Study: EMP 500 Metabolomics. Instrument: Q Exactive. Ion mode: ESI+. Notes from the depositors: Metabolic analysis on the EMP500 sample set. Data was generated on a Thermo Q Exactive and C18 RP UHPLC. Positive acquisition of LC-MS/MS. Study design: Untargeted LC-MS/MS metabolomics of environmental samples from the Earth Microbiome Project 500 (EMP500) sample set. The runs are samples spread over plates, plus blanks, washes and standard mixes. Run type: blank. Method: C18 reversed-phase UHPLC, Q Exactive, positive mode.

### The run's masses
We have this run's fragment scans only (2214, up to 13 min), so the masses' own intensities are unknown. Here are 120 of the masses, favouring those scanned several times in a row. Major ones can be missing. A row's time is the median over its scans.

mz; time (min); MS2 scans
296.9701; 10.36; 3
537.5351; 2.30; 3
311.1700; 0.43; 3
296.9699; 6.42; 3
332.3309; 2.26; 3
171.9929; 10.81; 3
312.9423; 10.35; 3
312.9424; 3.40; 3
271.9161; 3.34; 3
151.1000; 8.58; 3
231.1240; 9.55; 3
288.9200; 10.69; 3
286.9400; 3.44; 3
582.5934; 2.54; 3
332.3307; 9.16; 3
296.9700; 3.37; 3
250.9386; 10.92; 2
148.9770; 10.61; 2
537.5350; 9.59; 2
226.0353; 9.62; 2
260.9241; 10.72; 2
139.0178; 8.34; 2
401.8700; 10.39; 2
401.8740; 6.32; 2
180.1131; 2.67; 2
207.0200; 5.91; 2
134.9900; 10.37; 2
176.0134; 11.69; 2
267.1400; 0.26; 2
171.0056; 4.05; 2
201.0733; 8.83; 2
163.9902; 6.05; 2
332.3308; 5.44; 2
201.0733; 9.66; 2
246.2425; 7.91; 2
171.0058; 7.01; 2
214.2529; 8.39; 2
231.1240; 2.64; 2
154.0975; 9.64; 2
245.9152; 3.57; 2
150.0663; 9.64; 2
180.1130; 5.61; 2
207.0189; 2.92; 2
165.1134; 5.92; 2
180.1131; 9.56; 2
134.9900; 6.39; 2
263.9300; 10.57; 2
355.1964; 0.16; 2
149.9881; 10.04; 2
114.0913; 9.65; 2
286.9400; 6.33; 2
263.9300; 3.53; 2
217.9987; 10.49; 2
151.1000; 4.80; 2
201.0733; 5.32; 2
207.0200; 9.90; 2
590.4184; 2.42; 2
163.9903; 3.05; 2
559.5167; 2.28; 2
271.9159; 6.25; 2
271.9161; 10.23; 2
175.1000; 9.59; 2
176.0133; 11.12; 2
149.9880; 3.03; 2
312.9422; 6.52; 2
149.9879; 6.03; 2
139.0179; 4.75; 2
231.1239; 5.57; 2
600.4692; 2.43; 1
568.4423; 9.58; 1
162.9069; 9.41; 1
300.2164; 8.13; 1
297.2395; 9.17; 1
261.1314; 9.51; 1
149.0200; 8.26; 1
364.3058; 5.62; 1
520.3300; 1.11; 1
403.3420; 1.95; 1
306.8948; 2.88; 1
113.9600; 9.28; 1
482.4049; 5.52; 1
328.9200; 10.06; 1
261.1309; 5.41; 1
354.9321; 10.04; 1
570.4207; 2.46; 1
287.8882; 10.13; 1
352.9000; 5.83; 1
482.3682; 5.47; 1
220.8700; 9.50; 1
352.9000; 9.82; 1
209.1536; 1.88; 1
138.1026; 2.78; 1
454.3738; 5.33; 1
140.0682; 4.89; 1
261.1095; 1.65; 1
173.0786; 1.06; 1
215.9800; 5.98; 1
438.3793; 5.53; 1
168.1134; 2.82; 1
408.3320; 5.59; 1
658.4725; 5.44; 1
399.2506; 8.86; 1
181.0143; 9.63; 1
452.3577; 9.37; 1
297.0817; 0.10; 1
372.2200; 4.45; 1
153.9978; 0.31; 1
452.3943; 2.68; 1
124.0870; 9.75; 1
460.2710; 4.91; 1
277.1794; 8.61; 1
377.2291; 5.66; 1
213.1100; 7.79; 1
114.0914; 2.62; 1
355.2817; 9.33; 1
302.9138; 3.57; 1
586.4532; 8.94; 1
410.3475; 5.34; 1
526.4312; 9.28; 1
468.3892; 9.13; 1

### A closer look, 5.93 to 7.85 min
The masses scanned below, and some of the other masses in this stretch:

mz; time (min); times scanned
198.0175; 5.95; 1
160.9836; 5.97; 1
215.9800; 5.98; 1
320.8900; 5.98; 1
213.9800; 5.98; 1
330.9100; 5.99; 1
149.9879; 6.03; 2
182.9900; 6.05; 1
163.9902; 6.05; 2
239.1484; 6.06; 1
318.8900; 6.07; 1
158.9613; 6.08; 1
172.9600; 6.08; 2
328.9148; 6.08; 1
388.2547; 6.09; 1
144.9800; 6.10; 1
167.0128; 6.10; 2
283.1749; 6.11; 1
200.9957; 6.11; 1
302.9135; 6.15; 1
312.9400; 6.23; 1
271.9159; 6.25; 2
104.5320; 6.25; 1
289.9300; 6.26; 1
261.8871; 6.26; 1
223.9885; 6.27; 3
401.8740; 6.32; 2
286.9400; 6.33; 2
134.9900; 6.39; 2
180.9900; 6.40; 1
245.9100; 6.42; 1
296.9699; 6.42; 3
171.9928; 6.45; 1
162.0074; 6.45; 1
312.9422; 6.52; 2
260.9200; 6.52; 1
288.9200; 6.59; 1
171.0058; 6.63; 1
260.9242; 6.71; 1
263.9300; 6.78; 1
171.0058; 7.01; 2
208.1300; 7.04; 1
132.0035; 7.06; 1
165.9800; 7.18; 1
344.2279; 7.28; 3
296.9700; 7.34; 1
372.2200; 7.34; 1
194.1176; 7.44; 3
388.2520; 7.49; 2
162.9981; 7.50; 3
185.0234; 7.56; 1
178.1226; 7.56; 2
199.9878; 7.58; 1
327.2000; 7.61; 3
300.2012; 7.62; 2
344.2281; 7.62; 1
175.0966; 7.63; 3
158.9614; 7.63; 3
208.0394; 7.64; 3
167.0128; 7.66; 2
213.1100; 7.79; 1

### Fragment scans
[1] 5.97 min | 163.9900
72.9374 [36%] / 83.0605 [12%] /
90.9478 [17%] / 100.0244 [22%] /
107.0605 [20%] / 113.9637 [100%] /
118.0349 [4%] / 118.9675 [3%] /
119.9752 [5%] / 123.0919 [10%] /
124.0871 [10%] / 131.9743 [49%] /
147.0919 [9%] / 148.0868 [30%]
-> Reads as inorganic or metal-containing ion.

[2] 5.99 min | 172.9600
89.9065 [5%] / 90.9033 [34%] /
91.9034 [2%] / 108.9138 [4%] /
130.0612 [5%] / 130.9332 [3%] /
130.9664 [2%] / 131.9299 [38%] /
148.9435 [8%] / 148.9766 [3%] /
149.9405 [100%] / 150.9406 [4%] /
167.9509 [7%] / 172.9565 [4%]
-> Reads as inorganic or metal-containing ion.

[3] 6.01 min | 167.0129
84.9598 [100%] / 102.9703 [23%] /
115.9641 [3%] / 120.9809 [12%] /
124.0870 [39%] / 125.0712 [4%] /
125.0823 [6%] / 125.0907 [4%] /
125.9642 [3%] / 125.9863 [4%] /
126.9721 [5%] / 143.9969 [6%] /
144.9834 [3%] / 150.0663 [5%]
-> Reads as inorganic or metal-containing ion.

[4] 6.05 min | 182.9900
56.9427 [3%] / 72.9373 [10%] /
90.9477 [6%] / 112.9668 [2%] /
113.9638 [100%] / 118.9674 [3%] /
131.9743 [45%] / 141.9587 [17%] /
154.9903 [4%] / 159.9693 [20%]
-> Reads as inorganic or metal-containing ion.

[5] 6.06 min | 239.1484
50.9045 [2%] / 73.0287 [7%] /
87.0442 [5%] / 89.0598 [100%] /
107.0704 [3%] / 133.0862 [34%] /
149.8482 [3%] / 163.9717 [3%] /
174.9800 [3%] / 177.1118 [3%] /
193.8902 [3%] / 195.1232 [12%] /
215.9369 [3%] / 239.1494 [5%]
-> [M+H]+ of C10H22O6, probably pentaethylene glycol, OCCOCCOCCOCCOCCO. Class: Organooxygen compounds.
Candidates for C10H22O6 [M+H]+, with the chance of each: 0.86 pentaethylene glycol, OCCOCCOCCOCCOCCO; 0.14 not listed
Annotated peaks: 73.0287 C3H5O2+; 87.0442 C4H7O2+; 89.0598 C4H9O2+ from *CCOCCO; 133.0862 C6H13O3+ from *CCOCCOCCO; 195.1232 C8H19O5+ (loss of C2H4O); 239.1494 precursor

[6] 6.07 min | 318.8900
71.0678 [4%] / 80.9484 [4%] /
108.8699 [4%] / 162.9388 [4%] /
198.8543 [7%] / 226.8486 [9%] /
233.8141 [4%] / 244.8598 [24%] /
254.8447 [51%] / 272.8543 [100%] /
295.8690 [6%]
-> Reads as inorganic or metal-containing ion.

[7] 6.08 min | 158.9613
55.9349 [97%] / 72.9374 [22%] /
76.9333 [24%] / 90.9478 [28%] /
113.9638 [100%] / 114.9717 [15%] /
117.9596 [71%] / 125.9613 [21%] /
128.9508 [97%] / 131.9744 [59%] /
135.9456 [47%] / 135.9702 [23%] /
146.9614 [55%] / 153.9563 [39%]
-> Reads as salt cluster ion.

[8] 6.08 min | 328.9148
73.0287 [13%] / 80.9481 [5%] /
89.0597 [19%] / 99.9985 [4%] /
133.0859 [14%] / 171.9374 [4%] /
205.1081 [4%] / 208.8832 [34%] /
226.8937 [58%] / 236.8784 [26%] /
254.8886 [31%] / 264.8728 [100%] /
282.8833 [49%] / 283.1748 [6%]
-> Reads as inorganic or metal-containing ion.

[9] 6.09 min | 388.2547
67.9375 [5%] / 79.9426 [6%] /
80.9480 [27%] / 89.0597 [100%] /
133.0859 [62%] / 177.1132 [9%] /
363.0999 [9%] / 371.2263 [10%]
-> [M+NH4]+ of C16H34O9; best candidate, uncertain: Octaethylene glycol, OCCOCCOCCOCCOCCOCCOCCOCCO. Class: Organooxygen compounds.
Candidates for C16H34O9 [M+NH4]+, with the chance of each: 0.51 Octaethylene glycol, OCCOCCOCCOCCOCCOCCOCCOCCO; 0.49 not listed
Annotated peaks: 89.0597 C4H9O2+; 133.0859 C6H13O3+; 177.1132 C8H17O4+; 371.2263 C16H35O9+ (loss of NH3)

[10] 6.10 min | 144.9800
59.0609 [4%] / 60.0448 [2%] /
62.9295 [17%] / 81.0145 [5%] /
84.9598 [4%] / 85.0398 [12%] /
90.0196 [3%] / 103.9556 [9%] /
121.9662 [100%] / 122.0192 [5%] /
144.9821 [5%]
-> Reads as inorganic or metal-containing ion. This scan alone may not settle the call.

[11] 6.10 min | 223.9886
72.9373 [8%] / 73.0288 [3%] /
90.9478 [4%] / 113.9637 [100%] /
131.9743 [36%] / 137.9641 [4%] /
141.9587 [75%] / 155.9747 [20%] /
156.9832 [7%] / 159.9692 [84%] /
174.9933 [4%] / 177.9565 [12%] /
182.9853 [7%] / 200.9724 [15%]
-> Reads as inorganic or metal-containing ion.

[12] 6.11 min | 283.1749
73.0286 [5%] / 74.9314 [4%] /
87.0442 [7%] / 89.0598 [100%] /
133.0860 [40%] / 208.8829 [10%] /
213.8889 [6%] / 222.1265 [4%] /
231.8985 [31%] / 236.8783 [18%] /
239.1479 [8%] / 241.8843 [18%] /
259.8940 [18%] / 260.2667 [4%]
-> Likely formula C12H26O7 ([M+H]+, ion C12H27O7+). This scan alone may not settle the call.
Candidates for C12H26O7 [M+H]+, with the chance of each: 0.33 Hexaethylene glycol, OCCOCCOCCOCCOCCOCCO; 0.67 not listed
Annotated peaks: 73.0286 C3H5O2+; 87.0442 C4H7O2+; 89.0598 C4H9O2+; 133.0860 C6H13O3+; 239.1479 C10H23O6+ (loss of C2H4O)

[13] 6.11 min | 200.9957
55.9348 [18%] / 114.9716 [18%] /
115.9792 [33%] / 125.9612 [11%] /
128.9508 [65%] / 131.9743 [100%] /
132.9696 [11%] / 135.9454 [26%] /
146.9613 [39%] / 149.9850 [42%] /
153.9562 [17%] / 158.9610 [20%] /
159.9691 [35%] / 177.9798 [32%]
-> Reads as inorganic or metal-containing ion.

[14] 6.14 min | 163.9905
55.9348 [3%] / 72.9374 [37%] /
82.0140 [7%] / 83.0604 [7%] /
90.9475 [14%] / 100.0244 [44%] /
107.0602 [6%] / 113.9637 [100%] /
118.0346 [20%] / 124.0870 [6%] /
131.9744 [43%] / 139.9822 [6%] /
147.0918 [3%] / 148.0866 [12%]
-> Reads as inorganic or metal-containing ion.

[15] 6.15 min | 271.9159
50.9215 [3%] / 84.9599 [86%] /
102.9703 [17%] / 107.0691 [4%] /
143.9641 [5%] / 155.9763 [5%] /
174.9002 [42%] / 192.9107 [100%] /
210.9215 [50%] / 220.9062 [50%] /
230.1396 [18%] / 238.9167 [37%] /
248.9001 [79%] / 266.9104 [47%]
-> Reads as inorganic or metal-containing ion.

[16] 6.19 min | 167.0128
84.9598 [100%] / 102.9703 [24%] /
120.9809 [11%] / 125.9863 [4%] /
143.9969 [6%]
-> Likely calcium adduct ion: CaC5H7N2O2+.

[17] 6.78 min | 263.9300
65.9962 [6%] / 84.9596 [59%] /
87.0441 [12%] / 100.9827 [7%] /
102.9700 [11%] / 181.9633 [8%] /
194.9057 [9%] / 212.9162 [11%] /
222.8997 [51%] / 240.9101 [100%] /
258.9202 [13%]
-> Reads as inorganic or metal-containing ion.

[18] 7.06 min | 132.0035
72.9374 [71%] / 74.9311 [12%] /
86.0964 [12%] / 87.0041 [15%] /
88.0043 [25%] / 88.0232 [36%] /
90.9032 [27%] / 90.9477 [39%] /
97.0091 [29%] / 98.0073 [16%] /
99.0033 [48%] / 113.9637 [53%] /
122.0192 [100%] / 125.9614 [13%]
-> Unknown.

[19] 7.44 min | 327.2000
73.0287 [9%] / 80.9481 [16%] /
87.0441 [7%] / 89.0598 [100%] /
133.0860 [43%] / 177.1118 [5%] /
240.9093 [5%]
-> C14H30O8, seen as [M+H]+; assigned to heptaethylene glycol, OCCOCCOCCOCCOCCOCCOCCO. Class: Organooxygen compounds.
Candidates for C14H30O8 [M+H]+, with the chance of each: 0.97 heptaethylene glycol, OCCOCCOCCOCCOCCOCCOCCO; 0.03 not listed
Annotated peaks: 73.0287 C3H5O2+; 87.0441 C4H7O2+; 89.0598 C4H9O2+ from *CCOCCO; 133.0860 C6H13O3+ from *CCOCCOCCO; 177.1118 C8H17O4+ from *CCOCCOCCOCCO

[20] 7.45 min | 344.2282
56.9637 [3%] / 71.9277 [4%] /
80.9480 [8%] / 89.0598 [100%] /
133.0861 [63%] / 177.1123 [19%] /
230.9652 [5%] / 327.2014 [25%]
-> C14H30O8, seen as [M+NH4]+; assigned to heptaethylene glycol, OCCOCCOCCOCCOCCOCCOCCO. Class: Organooxygen compounds.
Candidates for C14H30O8 [M+NH4]+, with the chance of each: 0.95 heptaethylene glycol, OCCOCCOCCOCCOCCOCCOCCO; 0.05 not listed
Annotated peaks: 89.0598 C4H9O2+ from *CCOCCO; 133.0861 C6H13O3+ from *CCOCCOCCO; 177.1123 C8H17O4+ from *CCOCCOCCOCCO; 327.2014 C14H31O8+ (loss of NH3)

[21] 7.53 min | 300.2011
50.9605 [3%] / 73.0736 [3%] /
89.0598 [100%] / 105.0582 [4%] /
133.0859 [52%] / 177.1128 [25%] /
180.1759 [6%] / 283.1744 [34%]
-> C12H26O7, seen as [M+NH4]+; assigned to Hexaethylene glycol, OCCOCCOCCOCCOCCOCCO. Class: Organooxygen compounds.
Candidates for C12H26O7 [M+NH4]+, with the chance of each: 0.93 Hexaethylene glycol, OCCOCCOCCOCCOCCOCCO; 0.07 not listed
Annotated peaks: 89.0598 C4H9O2+ from *CCOCCO; 133.0859 C6H13O3+ from *CCOCCOCCO; 283.1744 C12H27O7+ (loss of NH3)

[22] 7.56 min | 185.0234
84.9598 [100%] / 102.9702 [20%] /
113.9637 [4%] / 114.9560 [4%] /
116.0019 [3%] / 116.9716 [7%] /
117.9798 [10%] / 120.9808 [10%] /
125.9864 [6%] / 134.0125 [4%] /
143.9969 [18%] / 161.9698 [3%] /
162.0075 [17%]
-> Likely calcium adduct ion: CaC5H9N2O3+.

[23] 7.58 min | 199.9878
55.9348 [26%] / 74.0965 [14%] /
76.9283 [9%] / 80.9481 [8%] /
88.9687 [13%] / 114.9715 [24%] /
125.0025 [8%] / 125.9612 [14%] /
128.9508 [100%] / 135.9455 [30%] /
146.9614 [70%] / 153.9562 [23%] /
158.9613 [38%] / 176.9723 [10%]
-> Reads as inorganic or metal-containing ion.

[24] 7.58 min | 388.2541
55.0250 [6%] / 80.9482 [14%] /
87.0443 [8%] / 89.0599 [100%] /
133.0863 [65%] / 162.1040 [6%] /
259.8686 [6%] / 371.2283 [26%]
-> [M+NH4]+ of C16H34O9; best candidate, uncertain: Octaethylene glycol, OCCOCCOCCOCCOCCOCCOCCOCCO.
Candidates for C16H34O9 [M+NH4]+, with the chance of each: 0.51 Octaethylene glycol, OCCOCCOCCOCCOCCOCCOCCOCCO; 0.49 not listed
Annotated peaks: 87.0443 C4H7O2+; 89.0599 C4H9O2+; 133.0863 C6H13O3+; 371.2283 C16H35O9+ (loss of NH3)

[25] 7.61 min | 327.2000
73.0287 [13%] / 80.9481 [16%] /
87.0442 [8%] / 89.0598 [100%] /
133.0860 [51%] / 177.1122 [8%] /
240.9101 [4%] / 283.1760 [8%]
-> C14H30O8, seen as [M+H]+; assigned to heptaethylene glycol, OCCOCCOCCOCCOCCOCCOCCO. Class: Organooxygen compounds.
Candidates for C14H30O8 [M+H]+, with the chance of each: 0.99 heptaethylene glycol, OCCOCCOCCOCCOCCOCCOCCO; 0.01 not listed
Annotated peaks: 73.0287 C3H5O2+; 87.0442 C4H7O2+; 89.0598 C4H9O2+ from *CCOCCO; 133.0860 C6H13O3+ from *CCOCCOCCO; 177.1122 C8H17O4+ from *CCOCCOCCOCCO; 283.1760 C12H27O7+ (loss of C2H4O)

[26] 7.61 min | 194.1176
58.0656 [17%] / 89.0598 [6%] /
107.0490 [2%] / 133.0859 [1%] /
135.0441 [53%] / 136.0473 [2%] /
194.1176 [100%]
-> [M]+ of C11H16NO2; best candidate, uncertain: (4-carboxyphenyl)methyl-trimethylazanium, C[N+](C)(C)Cc1ccc(C(=O)O)cc1.
Candidates for C11H16NO2 [M]+, with the chance of each: 0.57 (4-carboxyphenyl)methyl-trimethylazanium, C[N+](C)(C)Cc1ccc(C(=O)O)cc1; 0.06 (3-carboxyphenyl)methyl-trimethylazanium, C[N+](C)(C)Cc1cccc(C(=O)O)c1; 0.37 not listed
Annotated peaks: 58.0656 C3H8N+; 107.0490 C7H7O+ (loss of C4H9NO); 135.0441 C8H7O2+ (loss of C3H9N); 194.1176 precursor

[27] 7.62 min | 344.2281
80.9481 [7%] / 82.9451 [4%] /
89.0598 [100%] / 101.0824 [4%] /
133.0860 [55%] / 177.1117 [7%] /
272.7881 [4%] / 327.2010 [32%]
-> C14H30O8, seen as [M+NH4]+; assigned to heptaethylene glycol, OCCOCCOCCOCCOCCOCCOCCO.
Candidates for C14H30O8 [M+NH4]+, with the chance of each: 0.95 heptaethylene glycol, OCCOCCOCCOCCOCCOCCOCCO; 0.05 not listed
Annotated peaks: 89.0598 C4H9O2+ from *CCOCCO; 133.0860 C6H13O3+ from *CCOCCOCCO; 177.1117 C8H17O4+ from *CCOCCOCCOCCO; 327.2010 C14H31O8+ (loss of NH3)

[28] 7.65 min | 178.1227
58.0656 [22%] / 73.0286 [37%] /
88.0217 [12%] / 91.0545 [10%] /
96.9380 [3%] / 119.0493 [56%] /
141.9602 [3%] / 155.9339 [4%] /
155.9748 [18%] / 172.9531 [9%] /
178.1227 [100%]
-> Composition C11H16NO+; not identified further.
Candidates for C11H16NO [M]+, with the chance of each: 0.23 trimethyl(phenacyl)azanium, C[N+](C)(C)CC(=O)c1ccccc1; 0.14 (2-formylphenyl)methyl-trimethylazanium, C[N+](C)(C)Cc1ccccc1C=O; 0.10 (3-formylphenyl)methyl-trimethylazanium, C[N+](C)(C)Cc1cccc(C=O)c1; 0.03 (4-formylphenyl)methyl-trimethylazanium, C[N+](C)(C)Cc1ccc(C=O)cc1; 0.50 not listed
Annotated peaks: 58.0656 C3H8N+; 91.0545 C7H7+ (loss of C4H9NO); 119.0493 C8H7O+ (loss of C3H9N); 178.1227 precursor

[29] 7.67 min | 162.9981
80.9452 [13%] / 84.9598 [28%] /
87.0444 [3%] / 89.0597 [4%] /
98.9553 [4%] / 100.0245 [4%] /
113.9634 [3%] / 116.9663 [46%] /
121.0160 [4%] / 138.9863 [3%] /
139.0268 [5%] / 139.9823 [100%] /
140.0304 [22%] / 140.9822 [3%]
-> Reads as inorganic or metal-containing ion. This scan alone may not settle the call.

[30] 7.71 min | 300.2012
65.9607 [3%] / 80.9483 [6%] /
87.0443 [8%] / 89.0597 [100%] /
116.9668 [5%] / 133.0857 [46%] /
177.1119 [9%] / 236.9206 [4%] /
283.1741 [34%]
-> C12H26O7, seen as [M+NH4]+; assigned to Hexaethylene glycol, OCCOCCOCCOCCOCCOCCO. Class: Organooxygen compounds.
Candidates for C12H26O7 [M+NH4]+, with the chance of each: 0.93 Hexaethylene glycol, OCCOCCOCCOCCOCCOCCO; 0.07 not listed
Annotated peaks: 87.0443 C4H7O2+; 89.0597 C4H9O2+ from *CCOCCO; 133.0857 C6H13O3+ from *CCOCCOCCO; 283.1741 C12H27O7+ (loss of NH3)

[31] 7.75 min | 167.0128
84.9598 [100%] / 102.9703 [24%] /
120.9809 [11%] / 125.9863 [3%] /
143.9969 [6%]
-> Reads as inorganic or metal-containing ion.

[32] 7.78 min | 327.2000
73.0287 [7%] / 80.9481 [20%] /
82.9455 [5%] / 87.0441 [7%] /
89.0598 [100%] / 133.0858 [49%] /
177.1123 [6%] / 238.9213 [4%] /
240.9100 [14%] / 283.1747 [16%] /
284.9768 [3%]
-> C14H30O8, seen as [M+H]+; assigned to heptaethylene glycol, OCCOCCOCCOCCOCCOCCOCCO.
Candidates for C14H30O8 [M+H]+, with the chance of each: 0.97 heptaethylene glycol, OCCOCCOCCOCCOCCOCCOCCO; 0.03 not listed
Annotated peaks: 73.0287 C3H5O2+; 87.0441 C4H7O2+; 89.0598 C4H9O2+ from *CCOCCO; 133.0858 C6H13O3+ from *CCOCCOCCO; 177.1123 C8H17O4+ from *CCOCCOCCOCCO; 283.1747 C12H27O7+ (loss of C2H4O)

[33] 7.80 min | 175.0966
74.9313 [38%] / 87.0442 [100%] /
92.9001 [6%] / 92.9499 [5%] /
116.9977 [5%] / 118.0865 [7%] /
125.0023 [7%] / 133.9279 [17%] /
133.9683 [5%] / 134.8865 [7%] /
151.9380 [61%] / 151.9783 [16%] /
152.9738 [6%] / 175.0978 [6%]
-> Composition C8H15O4+; not identified further. This scan alone may not settle the call. Some main peaks are unassigned, so the spectrum may be mixed.

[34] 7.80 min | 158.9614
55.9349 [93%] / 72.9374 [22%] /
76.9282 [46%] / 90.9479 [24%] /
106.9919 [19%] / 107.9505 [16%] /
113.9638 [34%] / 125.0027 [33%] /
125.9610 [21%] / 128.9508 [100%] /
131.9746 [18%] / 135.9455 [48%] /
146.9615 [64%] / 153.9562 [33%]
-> Reads as salt cluster ion.

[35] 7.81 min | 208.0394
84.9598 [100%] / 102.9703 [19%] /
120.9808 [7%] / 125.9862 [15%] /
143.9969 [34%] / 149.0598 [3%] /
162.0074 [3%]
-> Likely calcium adduct ion: CaC7H10N3O2+.

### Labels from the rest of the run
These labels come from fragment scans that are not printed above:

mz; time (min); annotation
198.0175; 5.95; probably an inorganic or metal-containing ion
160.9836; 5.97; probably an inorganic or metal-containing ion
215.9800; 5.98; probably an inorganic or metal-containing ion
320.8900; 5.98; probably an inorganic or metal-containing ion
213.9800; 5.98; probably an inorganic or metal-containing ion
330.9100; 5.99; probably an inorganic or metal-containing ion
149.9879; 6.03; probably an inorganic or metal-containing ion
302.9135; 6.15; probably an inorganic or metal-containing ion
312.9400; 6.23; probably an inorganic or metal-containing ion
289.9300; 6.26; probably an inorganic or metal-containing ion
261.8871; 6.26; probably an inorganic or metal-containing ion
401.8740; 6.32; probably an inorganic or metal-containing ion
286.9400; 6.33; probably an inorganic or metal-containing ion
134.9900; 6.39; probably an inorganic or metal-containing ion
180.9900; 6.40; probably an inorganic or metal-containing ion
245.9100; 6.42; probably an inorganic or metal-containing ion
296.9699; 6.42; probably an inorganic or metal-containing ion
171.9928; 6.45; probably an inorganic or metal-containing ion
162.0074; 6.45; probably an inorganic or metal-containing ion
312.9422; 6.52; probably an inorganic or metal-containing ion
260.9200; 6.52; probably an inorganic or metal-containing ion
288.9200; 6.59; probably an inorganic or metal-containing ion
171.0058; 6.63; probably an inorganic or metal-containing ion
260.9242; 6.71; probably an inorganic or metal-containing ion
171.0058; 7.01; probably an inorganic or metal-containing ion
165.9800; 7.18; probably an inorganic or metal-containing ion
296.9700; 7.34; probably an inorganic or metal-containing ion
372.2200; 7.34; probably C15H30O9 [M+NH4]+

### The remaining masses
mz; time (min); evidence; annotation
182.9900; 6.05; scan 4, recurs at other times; probably an inorganic or metal-containing ion (perhaps background, or a peak's tail)
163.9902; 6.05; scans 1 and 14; probably an inorganic or metal-containing ion
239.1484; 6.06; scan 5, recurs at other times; likely pentaethylene glycol, C10H22O6 [M+H]+, usually a lab contaminant (perhaps background, or a peak's tail)
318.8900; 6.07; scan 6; probably an inorganic or metal-containing ion
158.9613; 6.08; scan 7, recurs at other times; probably a salt cluster ion (perhaps background, or a peak's tail)
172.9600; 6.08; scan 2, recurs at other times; probably an inorganic or metal-containing ion (perhaps background, or a peak's tail)
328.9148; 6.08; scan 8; probably an inorganic or metal-containing ion
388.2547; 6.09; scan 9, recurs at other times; tentatively Octaethylene glycol, C16H34O9 [M+NH4]+, usually a lab contaminant (perhaps background, or a peak's tail)
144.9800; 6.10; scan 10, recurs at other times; probably an inorganic or metal-containing ion (perhaps background, or a peak's tail)
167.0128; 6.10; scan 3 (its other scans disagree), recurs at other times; probably an inorganic or metal-containing ion (perhaps background, or a peak's tail)
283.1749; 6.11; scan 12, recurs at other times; probably C12H26O7 [M+H]+ (perhaps background, or a peak's tail)
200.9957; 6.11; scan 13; probably an inorganic or metal-containing ion
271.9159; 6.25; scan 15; probably an inorganic or metal-containing ion
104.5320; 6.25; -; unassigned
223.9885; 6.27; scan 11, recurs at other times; probably an inorganic or metal-containing ion (perhaps background, or a peak's tail)
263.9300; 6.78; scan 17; probably an inorganic or metal-containing ion
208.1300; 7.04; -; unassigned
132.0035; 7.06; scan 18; unassigned
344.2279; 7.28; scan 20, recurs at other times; heptaethylene glycol, C14H30O8 [M+NH4]+, usually a lab contaminant (perhaps background, or a peak's tail)
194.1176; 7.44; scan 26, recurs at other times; tentatively (4-carboxyphenyl)methyl-trimethylazanium, C11H16NO2 [M]+, usually a lab contaminant (perhaps background, or a peak's tail)
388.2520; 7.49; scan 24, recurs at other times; tentatively Octaethylene glycol, C16H34O9 [M+NH4]+, usually a lab contaminant (perhaps background, or a peak's tail)
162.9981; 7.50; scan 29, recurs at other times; probably an inorganic or metal-containing ion (perhaps background, or a peak's tail)
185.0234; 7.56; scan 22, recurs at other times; probably a calcium adduct ion (perhaps background, or a peak's tail)
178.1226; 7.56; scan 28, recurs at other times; C11H16NO+ (perhaps background, or a peak's tail)
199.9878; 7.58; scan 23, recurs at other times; probably an inorganic or metal-containing ion (perhaps background, or a peak's tail)
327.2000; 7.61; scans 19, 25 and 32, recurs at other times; heptaethylene glycol, C14H30O8 [M+H]+, usually a lab contaminant (perhaps background, or a peak's tail)
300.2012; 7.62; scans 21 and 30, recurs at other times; Hexaethylene glycol, C12H26O7 [M+NH4]+, usually a lab contaminant (perhaps background, or a peak's tail)
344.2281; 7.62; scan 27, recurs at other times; heptaethylene glycol, C14H30O8 [M+NH4]+, usually a lab contaminant (perhaps background, or a peak's tail)
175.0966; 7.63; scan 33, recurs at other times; probably C8H15O4+ (the spectrum may be mixed) (perhaps background, or a peak's tail)
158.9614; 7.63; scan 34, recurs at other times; probably a salt cluster ion (perhaps background, or a peak's tail)
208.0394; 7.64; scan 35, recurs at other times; probably a calcium adduct ion (perhaps background, or a peak's tail)
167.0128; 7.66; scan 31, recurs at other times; probably an inorganic or metal-containing ion (perhaps background, or a peak's tail)
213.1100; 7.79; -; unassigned